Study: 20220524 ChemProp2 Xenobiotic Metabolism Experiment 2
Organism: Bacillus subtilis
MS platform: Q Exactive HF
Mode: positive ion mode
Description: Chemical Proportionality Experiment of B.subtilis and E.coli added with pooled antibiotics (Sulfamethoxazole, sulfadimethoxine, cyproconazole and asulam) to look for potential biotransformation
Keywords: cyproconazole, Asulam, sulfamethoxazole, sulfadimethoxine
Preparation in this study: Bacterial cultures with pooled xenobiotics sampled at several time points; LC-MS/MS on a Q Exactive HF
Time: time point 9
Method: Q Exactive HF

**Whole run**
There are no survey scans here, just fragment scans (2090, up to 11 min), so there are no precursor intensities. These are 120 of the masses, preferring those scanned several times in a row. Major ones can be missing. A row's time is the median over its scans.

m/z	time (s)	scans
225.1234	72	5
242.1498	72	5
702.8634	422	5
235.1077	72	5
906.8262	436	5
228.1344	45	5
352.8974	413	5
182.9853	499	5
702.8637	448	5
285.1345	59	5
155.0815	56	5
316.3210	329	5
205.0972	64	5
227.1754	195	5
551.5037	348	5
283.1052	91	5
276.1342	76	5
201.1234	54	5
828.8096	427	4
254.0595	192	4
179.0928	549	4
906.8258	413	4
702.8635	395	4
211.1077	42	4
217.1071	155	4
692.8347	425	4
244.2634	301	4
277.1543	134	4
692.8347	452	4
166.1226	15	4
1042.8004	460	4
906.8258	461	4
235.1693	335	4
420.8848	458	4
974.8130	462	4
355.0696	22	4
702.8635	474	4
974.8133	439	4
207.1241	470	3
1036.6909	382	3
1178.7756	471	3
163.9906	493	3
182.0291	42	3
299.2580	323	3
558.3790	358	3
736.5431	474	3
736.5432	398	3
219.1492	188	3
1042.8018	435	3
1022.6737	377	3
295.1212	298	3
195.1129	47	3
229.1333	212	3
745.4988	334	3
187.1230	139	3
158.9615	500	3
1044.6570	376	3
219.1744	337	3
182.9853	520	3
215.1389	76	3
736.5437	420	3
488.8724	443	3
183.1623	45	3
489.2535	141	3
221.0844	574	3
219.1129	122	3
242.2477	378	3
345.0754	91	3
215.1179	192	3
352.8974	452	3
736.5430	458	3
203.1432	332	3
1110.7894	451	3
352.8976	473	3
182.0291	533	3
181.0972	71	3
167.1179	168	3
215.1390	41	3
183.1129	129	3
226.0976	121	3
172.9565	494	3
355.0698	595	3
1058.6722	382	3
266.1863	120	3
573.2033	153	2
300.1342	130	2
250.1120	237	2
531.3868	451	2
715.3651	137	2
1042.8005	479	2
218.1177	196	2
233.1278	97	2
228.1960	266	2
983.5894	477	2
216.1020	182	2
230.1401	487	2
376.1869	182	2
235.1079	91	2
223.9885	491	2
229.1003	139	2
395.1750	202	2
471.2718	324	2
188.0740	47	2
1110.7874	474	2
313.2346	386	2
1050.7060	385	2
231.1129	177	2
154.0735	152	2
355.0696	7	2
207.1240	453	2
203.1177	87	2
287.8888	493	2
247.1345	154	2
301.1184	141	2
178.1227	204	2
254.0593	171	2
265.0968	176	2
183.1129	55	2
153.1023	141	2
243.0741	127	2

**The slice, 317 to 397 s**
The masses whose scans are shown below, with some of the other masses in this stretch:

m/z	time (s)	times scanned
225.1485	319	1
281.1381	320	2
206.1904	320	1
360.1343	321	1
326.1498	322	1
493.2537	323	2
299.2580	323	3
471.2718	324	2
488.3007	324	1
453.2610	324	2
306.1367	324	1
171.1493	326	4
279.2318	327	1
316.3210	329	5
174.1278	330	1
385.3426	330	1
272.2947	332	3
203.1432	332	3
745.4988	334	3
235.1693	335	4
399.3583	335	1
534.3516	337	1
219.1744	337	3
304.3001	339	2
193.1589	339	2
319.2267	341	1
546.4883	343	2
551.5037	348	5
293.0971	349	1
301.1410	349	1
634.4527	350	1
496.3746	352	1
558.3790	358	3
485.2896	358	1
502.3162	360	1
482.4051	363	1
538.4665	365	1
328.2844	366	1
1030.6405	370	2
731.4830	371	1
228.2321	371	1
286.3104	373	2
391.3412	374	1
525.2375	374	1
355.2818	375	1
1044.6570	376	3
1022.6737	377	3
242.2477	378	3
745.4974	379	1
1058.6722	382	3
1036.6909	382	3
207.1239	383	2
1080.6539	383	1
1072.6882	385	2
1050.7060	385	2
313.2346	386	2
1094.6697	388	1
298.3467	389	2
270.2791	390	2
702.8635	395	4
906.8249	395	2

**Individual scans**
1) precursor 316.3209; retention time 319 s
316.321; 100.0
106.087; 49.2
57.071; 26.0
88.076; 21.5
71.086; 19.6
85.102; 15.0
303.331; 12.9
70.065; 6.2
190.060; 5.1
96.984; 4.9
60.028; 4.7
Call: Ion formula C19H42NO2+; adduct and structure open.
Assigned peaks: 316.321 C19H42NO2+ (precursor); 85.102 C6H13+; 71.086 C5H11+; 57.071 C4H9+

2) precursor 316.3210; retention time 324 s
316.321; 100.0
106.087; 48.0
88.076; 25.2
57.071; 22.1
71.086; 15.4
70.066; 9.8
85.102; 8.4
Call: Ion formula C19H42NO2+; adduct and structure open.
Assigned peaks: 316.321 C19H42NO2+ (precursor); 85.102 C6H13+; 71.086 C5H11+; 57.071 C4H9+

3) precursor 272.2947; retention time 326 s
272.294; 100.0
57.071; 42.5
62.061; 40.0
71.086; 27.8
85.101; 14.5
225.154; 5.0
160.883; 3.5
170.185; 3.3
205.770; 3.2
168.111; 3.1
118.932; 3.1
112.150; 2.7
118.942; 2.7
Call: Ion C17H38NO+, likely [M+H]+ of C17H37NO; structure open.
Assigned peaks: 272.294 C17H38NO+ (precursor); 85.101 C6H13+; 71.086 C5H11+; 62.061 C2H8NO+; 57.071 C4H9+
Candidates for C17H37NO [M+H]+, with the chance of each: CCCCCCCCCCCCCC(C)NCCO (in silico) (0.12); 2-pentadecoxyethanamine, CCCCCCCCCCCCCCCOCCN (0.10); something else (0.78)

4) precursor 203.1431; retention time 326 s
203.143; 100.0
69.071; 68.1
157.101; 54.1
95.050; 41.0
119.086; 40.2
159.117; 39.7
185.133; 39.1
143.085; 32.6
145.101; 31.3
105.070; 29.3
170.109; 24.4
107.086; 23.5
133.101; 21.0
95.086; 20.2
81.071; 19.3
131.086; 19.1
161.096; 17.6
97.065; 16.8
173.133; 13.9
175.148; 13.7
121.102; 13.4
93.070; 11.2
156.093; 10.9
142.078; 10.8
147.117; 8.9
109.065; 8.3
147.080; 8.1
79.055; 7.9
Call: Ion formula C14H19O+; adduct and structure open.
Assigned peaks: 203.143 C14H19O+ (precursor); 185.133 C14H17+ (H2O lost); 175.148 C13H19+ (CO lost); 173.133 C13H17+ (CH2O lost); 170.109 C13H14+•; 161.096 C11H13O+ (C3H6 lost); 159.117 C12H15+ (C2H4O lost); 157.101 C12H13+ (C2H6O lost); 156.093 C12H12+•; 147.117 C11H15+ (C3H4O lost); 147.080 C10H11O+ (C4H8 lost); 145.101 C11H13+ (C3H6O lost); 143.085 C11H11+ (C3H8O lost); 142.078 C11H10+•; 133.101 C10H13+ (C4H6O lost); 131.086 C10H11+ (C4H8O lost); 121.102 C9H13+ (C5H6O lost); 119.086 C9H11+ (C5H8O lost); 109.065 C7H9O+ (C7H10 lost); 107.086 C8H11+ (C6H8O lost); 105.070 C8H9+ (C6H10O lost); 97.065 C6H9O+; 95.086 C7H11+; 95.050 C6H7O+; 93.070 C7H9+; 81.071 C6H9+; 79.055 C6H7+; 69.071 C5H9+

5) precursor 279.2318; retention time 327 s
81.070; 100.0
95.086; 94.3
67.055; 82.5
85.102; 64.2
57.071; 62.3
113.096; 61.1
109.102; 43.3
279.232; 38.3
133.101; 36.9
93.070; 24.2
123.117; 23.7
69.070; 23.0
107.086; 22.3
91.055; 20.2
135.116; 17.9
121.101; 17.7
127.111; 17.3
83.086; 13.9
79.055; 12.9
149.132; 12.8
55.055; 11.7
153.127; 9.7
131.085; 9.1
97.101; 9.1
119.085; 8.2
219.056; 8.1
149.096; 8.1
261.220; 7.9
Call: Ion formula C18H31O2+; adduct and structure open.
Assigned peaks: 279.232 C18H31O2+ (precursor); 153.127 C10H17O+; 149.132 C11H17+; 149.096 C10H13O+; 135.116 C10H15+; 133.101 C10H13+; 131.085 C10H11+; 127.111 C8H15O+; 123.117 C9H15+; 121.101 C9H13+; 119.085 C9H11+; 113.096 C7H13O+; 109.102 C8H13+; 107.086 C8H11+; 97.101 C7H13+; 95.086 C7H11+; 93.070 C7H9+; 91.055 C7H7+; 85.102 C6H13+; 83.086 C6H11+; 81.070 C6H9+; 79.055 C6H7+; 69.070 C5H9+; 67.055 C5H7+; 57.071 C4H9+; 55.055 C4H7+

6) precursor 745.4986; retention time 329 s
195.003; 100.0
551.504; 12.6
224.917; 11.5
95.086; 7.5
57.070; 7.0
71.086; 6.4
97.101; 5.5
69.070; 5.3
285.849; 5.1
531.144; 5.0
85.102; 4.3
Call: Ion C38H75NaO10P+, likely [M+Na]+ of C38H75O10P; structure open.
Assigned peaks: 551.504 C35H67O4+; 195.003 C3H9NaO6P+; 97.101 C7H13+; 95.086 C7H11+; 85.102 C6H13+; 71.086 C5H11+; 69.070 C5H9+; 57.070 C4H9+

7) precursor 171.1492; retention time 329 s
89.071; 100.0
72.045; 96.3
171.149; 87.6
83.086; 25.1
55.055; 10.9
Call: Ion C9H19N2O+, likely [M+H]+ of C9H18N2O; structure open.
Assigned peaks: 171.149 C9H19N2O+ (precursor); 89.071 C3H9N2O+ (C6H10 lost); 83.086 C6H11+ (C3H8N2O lost); 72.045 C3H6NO+ (C6H13N lost); 55.055 C4H7+
Candidates for C9H18N2O [M+H]+, with the chance of each: 3-Cyclohexyl-1,1-dimethylurea, CN(C)C(=O)NC1CCCCC1 (0.28); something else (0.72)

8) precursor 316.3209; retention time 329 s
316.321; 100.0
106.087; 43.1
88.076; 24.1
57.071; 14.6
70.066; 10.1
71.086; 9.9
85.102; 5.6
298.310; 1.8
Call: Ion formula C19H42NO2+; adduct and structure open.
Assigned peaks: 316.321 C19H42NO2+ (precursor); 298.310 C19H40NO+ (H2O lost); 85.102 C6H13+; 71.086 C5H11+; 57.071 C4H9+

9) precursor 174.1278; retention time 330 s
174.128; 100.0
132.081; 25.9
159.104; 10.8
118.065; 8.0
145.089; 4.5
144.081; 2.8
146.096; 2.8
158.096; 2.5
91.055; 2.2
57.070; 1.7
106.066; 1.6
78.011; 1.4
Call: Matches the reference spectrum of 2,2,4-Trimethyl-1,2-dihydroquinoline. Formula C12H15N, ion [M+H]+, structure CC1=CC(C)(C)Nc2ccccc21. No standard was run, so an isomer is possible.
Assigned peaks: 174.128 C12H16N+ (precursor); 159.104 C11H13N+•; 158.096 C11H12N+ (CH4 lost); 145.089 C10H11N+•; 144.081 C10H10N+ (C2H6 lost); 132.081 C9H10N+ (C3H6 lost); 118.065 C8H8N+ (C4H8 lost)

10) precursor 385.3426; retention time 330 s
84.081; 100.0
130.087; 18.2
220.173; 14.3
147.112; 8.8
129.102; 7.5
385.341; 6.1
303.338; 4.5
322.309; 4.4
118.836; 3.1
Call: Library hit: Lys-C16:0; C22H44N2O3; [M+H]+; CCCCCCCCCCCCCCCC(=O)NC(CCCCN)C(=O)O. Chain, branch and double-bond positions are not determined.
Assigned peaks: 385.341 C22H45N2O3+ (precursor); 147.112 C6H15N2O2+; 130.087 C6H12NO2+; 129.102 C6H13N2O+; 84.081 C5H10N+

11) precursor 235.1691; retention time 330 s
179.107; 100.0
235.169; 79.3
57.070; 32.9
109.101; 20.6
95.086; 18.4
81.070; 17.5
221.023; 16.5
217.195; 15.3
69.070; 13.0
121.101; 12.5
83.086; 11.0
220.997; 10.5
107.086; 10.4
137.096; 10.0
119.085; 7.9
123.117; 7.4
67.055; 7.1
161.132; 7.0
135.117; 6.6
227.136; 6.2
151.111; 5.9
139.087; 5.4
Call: Ion C15H23O2+, likely [M+H]+ of C15H22O2; structure open.
Assigned peaks: 235.169 C15H23O2+ (precursor); 179.107 C11H15O2+ (C4H8 lost); 161.132 C12H17+ (C3H6O2 lost); 137.096 C9H13O+ (C6H10O lost); 135.117 C10H15+; 123.117 C9H15+; 121.101 C9H13+; 119.085 C9H11+; 109.101 C8H13+; 107.086 C8H11+; 95.086 C7H11+; 83.086 C6H11+; 81.070 C6H9+; 69.070 C5H9+; 67.055 C5H7+; 57.070 C4H9+
Candidates for C15H22O2 [M+H]+, with the chance of each: 3,5-Ditert-butyl-4-hydroxybenzaldehyde, CC(C)(C)c1cc(C=O)cc(C(C)(C)C)c1O (0.22); 3,5-Di-tert-butylsalicylaldehyde, CC(C)(C)c1cc(C=O)c(O)c(C(C)(C)C)c1 (0.13); 3,5-Di-tert-butylbenzoic acid, CC(C)(C)c1cc(C(=O)O)cc(C(C)(C)C)c1 (0.04); something else (0.61)

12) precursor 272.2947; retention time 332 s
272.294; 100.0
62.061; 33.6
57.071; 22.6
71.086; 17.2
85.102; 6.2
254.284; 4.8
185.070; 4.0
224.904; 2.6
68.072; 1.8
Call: Ion C17H38NO+, likely [M+H]+ of C17H37NO; structure open.
Assigned peaks: 272.294 C17H38NO+ (precursor); 254.284 C17H36N+ (H2O lost); 85.102 C6H13+; 71.086 C5H11+; 62.061 C2H8NO+; 57.071 C4H9+
Candidates for C17H37NO [M+H]+, with the chance of each: CCCCCCCCCCCCCC(C)NCCO (in silico) (0.12); 2-pentadecoxyethanamine, CCCCCCCCCCCCCCCOCCN (0.10); something else (0.78)

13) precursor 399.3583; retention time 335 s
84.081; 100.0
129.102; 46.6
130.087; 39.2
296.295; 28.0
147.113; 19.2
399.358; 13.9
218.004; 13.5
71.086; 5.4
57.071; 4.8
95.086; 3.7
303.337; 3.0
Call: Level 2: Lys-C17:0 | C23H46N2O3 | [M+H]+ | CCCCCCCCCCCCCCCCC(=O)NC(CCCCN)C(=O)O The spectrum does not place double bonds or branches.
Assigned peaks: 399.358 C23H47N2O3+ (precursor); 296.295 C19H38NO+; 147.113 C6H15N2O2+; 130.087 C6H12NO2+; 129.102 C6H13N2O+; 95.086 C7H11+; 84.081 C5H10N+

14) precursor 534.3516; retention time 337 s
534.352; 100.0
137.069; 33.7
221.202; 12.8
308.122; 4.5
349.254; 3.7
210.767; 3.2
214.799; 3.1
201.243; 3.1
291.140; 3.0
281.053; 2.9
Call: Ion C27H49N3NaO6+, likely [M+Na]+ of C27H49N3O6; structure open. Class: Carboxylic acids and derivatives. This ion alone may not settle the call.
Assigned peaks: 534.352 C27H49N3NaO6+ (precursor); 349.254 C25H33O+; 308.122 C12H19N3NaO5+; 221.202 C14H25N2+; 137.069 C5H10N2NaO+

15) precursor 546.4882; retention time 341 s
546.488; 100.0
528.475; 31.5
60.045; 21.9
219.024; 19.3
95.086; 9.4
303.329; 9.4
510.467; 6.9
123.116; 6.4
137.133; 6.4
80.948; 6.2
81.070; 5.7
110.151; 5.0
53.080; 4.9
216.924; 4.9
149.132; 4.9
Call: Ion formula probably C35H64NO3+.

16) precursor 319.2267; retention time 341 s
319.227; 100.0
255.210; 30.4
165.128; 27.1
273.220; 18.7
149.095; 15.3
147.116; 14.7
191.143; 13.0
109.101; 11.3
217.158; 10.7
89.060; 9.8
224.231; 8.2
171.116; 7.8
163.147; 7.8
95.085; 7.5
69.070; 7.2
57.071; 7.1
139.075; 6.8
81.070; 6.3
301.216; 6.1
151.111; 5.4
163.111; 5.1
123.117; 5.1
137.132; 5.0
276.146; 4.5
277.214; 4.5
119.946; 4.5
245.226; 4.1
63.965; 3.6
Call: Ion C20H31O3+, likely [M+H]+ of C20H30O3; structure open. Class: Prenol lipids.
Assigned peaks: 319.227 C20H31O3+ (precursor); 301.216 C20H29O2+ (H2O lost); 217.158 C15H21O+; 191.143 C13H19O+; 165.128 C11H17O+; 151.111 C10H15O+; 149.095 C10H13O+; 147.116 C11H15+; 139.075 C8H11O2+; 137.132 C10H17+; 123.117 C9H15+; 109.101 C8H13+; 95.085 C7H11+; 81.070 C6H9+; 69.070 C5H9+; 57.071 C4H9+

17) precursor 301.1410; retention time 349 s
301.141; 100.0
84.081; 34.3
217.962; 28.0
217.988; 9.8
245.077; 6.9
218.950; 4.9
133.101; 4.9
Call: Low-mass fragments fit 133.101 C10H13+, 84.081 C5H10N+.

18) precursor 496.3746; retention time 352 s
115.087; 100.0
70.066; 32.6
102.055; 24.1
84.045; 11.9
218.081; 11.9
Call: Ion formula probably C27H50N3O5+.
Assigned peaks: 218.081 C12H12NO3+; 115.087 C5H11N2O+; 102.055 C4H8NO2+; 84.045 C4H6NO+; 70.066 C4H8N+

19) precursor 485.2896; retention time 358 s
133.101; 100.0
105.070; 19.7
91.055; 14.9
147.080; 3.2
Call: [M+H]+ of C29H40O6, probably CCCc1ccc(C2OC(C(O)CO)C3OC(c4ccc(CCC)cc4)OC(CCC)C3O2)cc1.
Assigned peaks: 133.101 C10H13+; 105.070 C8H9+; 91.055 C7H7+ benzyl/tropylium
Candidates for C29H40O6 [M+H]+, with the chance of each: CCCc1ccc(C2OC(C(O)CO)C3OC(c4ccc(CCC)cc4)OC(CCC)C3O2)cc1 (0.87); something else (0.13)

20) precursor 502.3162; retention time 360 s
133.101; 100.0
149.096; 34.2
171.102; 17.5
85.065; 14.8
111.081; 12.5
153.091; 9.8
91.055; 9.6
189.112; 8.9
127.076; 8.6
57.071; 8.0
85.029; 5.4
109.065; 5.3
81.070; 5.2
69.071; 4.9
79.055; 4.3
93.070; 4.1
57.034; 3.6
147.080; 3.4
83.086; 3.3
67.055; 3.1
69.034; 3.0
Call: Elutes with scan 19, and the two masses fit one molecule, C29H40O6, as [M+H]+ there and [M+NH4]+ here. [M+NH4]+ of C29H40O6, probably CCCc1ccc(C2OC(C(O)CO)C3OC(c4ccc(CCC)cc4)OC(CCC)C3O2)cc1.
Assigned peaks: 189.112 C9H17O4+; 171.102 C9H15O3+; 153.091 C9H13O2+; 149.096 C10H13O+; 133.101 C10H13+; 127.076 C7H11O2+; 111.081 C7H11O+; 109.065 C7H9O+; 93.070 C7H9+; 91.055 C7H7+ benzyl/tropylium; 85.065 C5H9O+; 85.029 C4H5O2+; 81.070 C6H9+; 79.055 C6H7+; 69.071 C5H9+; 57.071 C4H9+
Candidates for C29H40O6 [M+NH4]+, with the chance of each: CCCc1ccc(C2OC(C(O)CO)C3OC(c4ccc(CCC)cc4)OC(CCC)C3O2)cc1 (0.81); something else (0.19)

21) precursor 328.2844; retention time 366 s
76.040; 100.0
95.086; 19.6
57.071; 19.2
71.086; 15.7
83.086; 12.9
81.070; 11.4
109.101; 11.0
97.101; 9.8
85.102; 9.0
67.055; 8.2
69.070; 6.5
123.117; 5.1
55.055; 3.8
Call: Ion C19H38NO3+, likely [M+H]+ of C19H37NO3; structure open. Class: Carboxylic acids and derivatives.
Assigned peaks: 123.117 C9H15+; 109.101 C8H13+; 97.101 C7H13+; 95.086 C7H11+; 85.102 C6H13+; 83.086 C6H11+; 81.070 C6H9+; 76.040 C2H6NO2+; 71.086 C5H11+; 69.070 C5H9+; 67.055 C5H7+; 57.071 C4H9+
Candidates for C19H37NO3 [M+H]+, with the chance of each: Margaroylglycine, CCCCCCCCCCCCCCCCC(=O)NCC(=O)O (0.21); something else (0.79)

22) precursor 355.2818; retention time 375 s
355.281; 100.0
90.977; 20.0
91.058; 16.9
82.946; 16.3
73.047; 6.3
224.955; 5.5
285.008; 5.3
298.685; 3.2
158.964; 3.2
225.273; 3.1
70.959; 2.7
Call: Ion formula C19H40NaO4+; adduct and structure open. This ion alone may not settle the call.

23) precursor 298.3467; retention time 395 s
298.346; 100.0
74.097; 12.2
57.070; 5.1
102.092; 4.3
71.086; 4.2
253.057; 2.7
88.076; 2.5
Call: Ion formula C20H44N+; adduct and structure open.
Assigned peaks: 298.346 C20H44N+ (precursor); 74.097 C4H12N+; 71.086 C5H11+; 57.070 C4H9+

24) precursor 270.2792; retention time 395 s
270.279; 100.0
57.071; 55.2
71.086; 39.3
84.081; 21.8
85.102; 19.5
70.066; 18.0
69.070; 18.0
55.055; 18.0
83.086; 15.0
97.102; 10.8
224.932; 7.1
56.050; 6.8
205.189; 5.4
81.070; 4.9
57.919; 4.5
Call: Ion C17H36NO+, likely [M+H]+ of C17H35NO; structure open.
Assigned peaks: 270.279 C17H36NO+ (precursor); 97.102 C7H13+; 85.102 C6H13+; 84.081 C5H10N+; 83.086 C6H11+; 81.070 C6H9+; 71.086 C5H11+; 70.066 C4H8N+; 69.070 C5H9+; 57.071 C4H9+; 56.050 C3H6N+; 55.055 C4H7+
Candidates for C17H35NO [M+H]+, with the chance of each: 1-nitrosoheptadecane, CCCCCCCCCCCCCCCCCN=O (0.27); something else (0.73)

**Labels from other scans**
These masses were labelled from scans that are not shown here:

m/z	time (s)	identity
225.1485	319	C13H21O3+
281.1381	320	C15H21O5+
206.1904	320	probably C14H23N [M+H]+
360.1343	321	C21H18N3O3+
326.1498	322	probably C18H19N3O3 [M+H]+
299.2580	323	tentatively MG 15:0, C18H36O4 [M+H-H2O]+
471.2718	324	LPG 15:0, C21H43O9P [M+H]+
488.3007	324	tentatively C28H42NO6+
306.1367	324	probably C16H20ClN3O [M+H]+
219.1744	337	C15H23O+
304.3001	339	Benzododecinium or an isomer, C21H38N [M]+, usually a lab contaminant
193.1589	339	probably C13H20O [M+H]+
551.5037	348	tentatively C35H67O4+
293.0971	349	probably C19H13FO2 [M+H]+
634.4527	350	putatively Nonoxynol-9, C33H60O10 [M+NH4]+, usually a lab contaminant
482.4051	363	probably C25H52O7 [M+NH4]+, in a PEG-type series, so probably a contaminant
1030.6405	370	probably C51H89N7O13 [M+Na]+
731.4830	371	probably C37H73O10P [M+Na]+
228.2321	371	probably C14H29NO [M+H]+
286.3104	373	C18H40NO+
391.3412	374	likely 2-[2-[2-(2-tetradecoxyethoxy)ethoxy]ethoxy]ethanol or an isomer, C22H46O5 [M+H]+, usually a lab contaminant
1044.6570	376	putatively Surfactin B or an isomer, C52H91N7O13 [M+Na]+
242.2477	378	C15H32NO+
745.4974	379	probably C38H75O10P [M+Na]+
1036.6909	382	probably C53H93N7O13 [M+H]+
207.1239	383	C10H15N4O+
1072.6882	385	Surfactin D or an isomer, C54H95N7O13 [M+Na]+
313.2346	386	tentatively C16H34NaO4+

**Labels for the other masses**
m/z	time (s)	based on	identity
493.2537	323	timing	probably [M+Na]+ of the molecule that gives 471.2718 (LPG 15:0)
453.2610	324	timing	probably [M+H-H2O]+ of the molecule that gives 471.2718 (LPG 15:0)
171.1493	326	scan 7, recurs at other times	probably C9H18N2O [M+H]+ (perhaps background, or a peak's tail)
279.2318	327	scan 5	C18H31O2+
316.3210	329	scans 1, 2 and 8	C19H42NO2+
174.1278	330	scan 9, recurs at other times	putatively 2,2,4-Trimethyl-1,2-dihydroquinoline, C12H15N [M+H]+, usually a lab contaminant (perhaps background, or a peak's tail)
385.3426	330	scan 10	putatively Lys-C16:0 or an isomer, C22H44N2O3 [M+H]+
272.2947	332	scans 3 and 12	probably C17H37NO [M+H]+
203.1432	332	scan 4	C14H19O+
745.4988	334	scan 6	probably C38H75O10P [M+Na]+
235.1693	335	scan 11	probably C15H22O2 [M+H]+
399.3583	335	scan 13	putatively Lys-C17:0 or an isomer, C23H46N2O3 [M+H]+
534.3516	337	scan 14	probably C27H49N3O6 [M+Na]+
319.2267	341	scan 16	probably C20H30O3 [M+H]+
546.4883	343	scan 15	tentatively C35H64NO3+
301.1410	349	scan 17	unassigned
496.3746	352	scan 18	tentatively C27H50N3O5+
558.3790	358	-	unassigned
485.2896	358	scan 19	likely CCCc1ccc(C2OC(C(O)CO)C3OC(c4ccc(CCC)cc4)OC(CCC)C3O2)cc1, C29H40O6 [M+H]+
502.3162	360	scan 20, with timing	probably [M+NH4]+ of the molecule that gives 485.2896 (C29H40O6)
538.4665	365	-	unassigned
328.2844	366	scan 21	probably C19H37NO3 [M+H]+
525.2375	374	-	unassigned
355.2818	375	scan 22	probably C19H40NaO4+
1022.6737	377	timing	probably [M+H]+ of the molecule that gives 1044.6570 (putatively Surfactin B or an isomer)
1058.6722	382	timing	probably [M+Na]+ of the molecule that gives 1036.6909 (C53H93N7O13)
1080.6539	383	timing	probably [M+2Na-H]+ of the molecule that gives 1036.6909 (C53H93N7O13)
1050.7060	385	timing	probably [M+H]+ of the molecule that gives 1072.6882 (Surfactin D or an isomer)
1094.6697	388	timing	probably [M+2Na-H]+ of the molecule that gives 1072.6882 (Surfactin D or an isomer)
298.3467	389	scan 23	C20H44N+
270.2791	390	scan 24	probably C17H35NO [M+H]+
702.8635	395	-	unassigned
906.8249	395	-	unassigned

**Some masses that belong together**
- At 324 s, 3 masses probably come from one molecule, LPG 15:0 (C21H43O9P): 471.2718 [M+H]+, 493.2537 [M+Na]+ and 453.2610 [M+H-H2O]+.
- At 358 s, 2 masses probably come from one molecule, likely CCCc1ccc(C2OC(C(O)CO)C3OC(c4ccc(CCC)cc4)OC(CCC)C3O2)cc1 (C29H40O6): 485.2896 [M+H]+ and 502.3162 [M+NH4]+.
- At 376 s, 2 masses probably come from one molecule, putatively Surfactin B or an isomer (C52H91N7O13): 1044.6570 [M+Na]+ and 1022.6737 [M+H]+.
- At 382 s, 3 masses probably come from one molecule, C53H93N7O13: 1036.6909 [M+H]+, 1058.6722 [M+Na]+ and 1080.6539 [M+2Na-H]+.
- At 385 s, 3 masses probably come from one molecule, Surfactin D or an isomer (C54H95N7O13): 1072.6882 [M+Na]+, 1050.7060 [M+H]+ and 1094.6697 [M+2Na-H]+.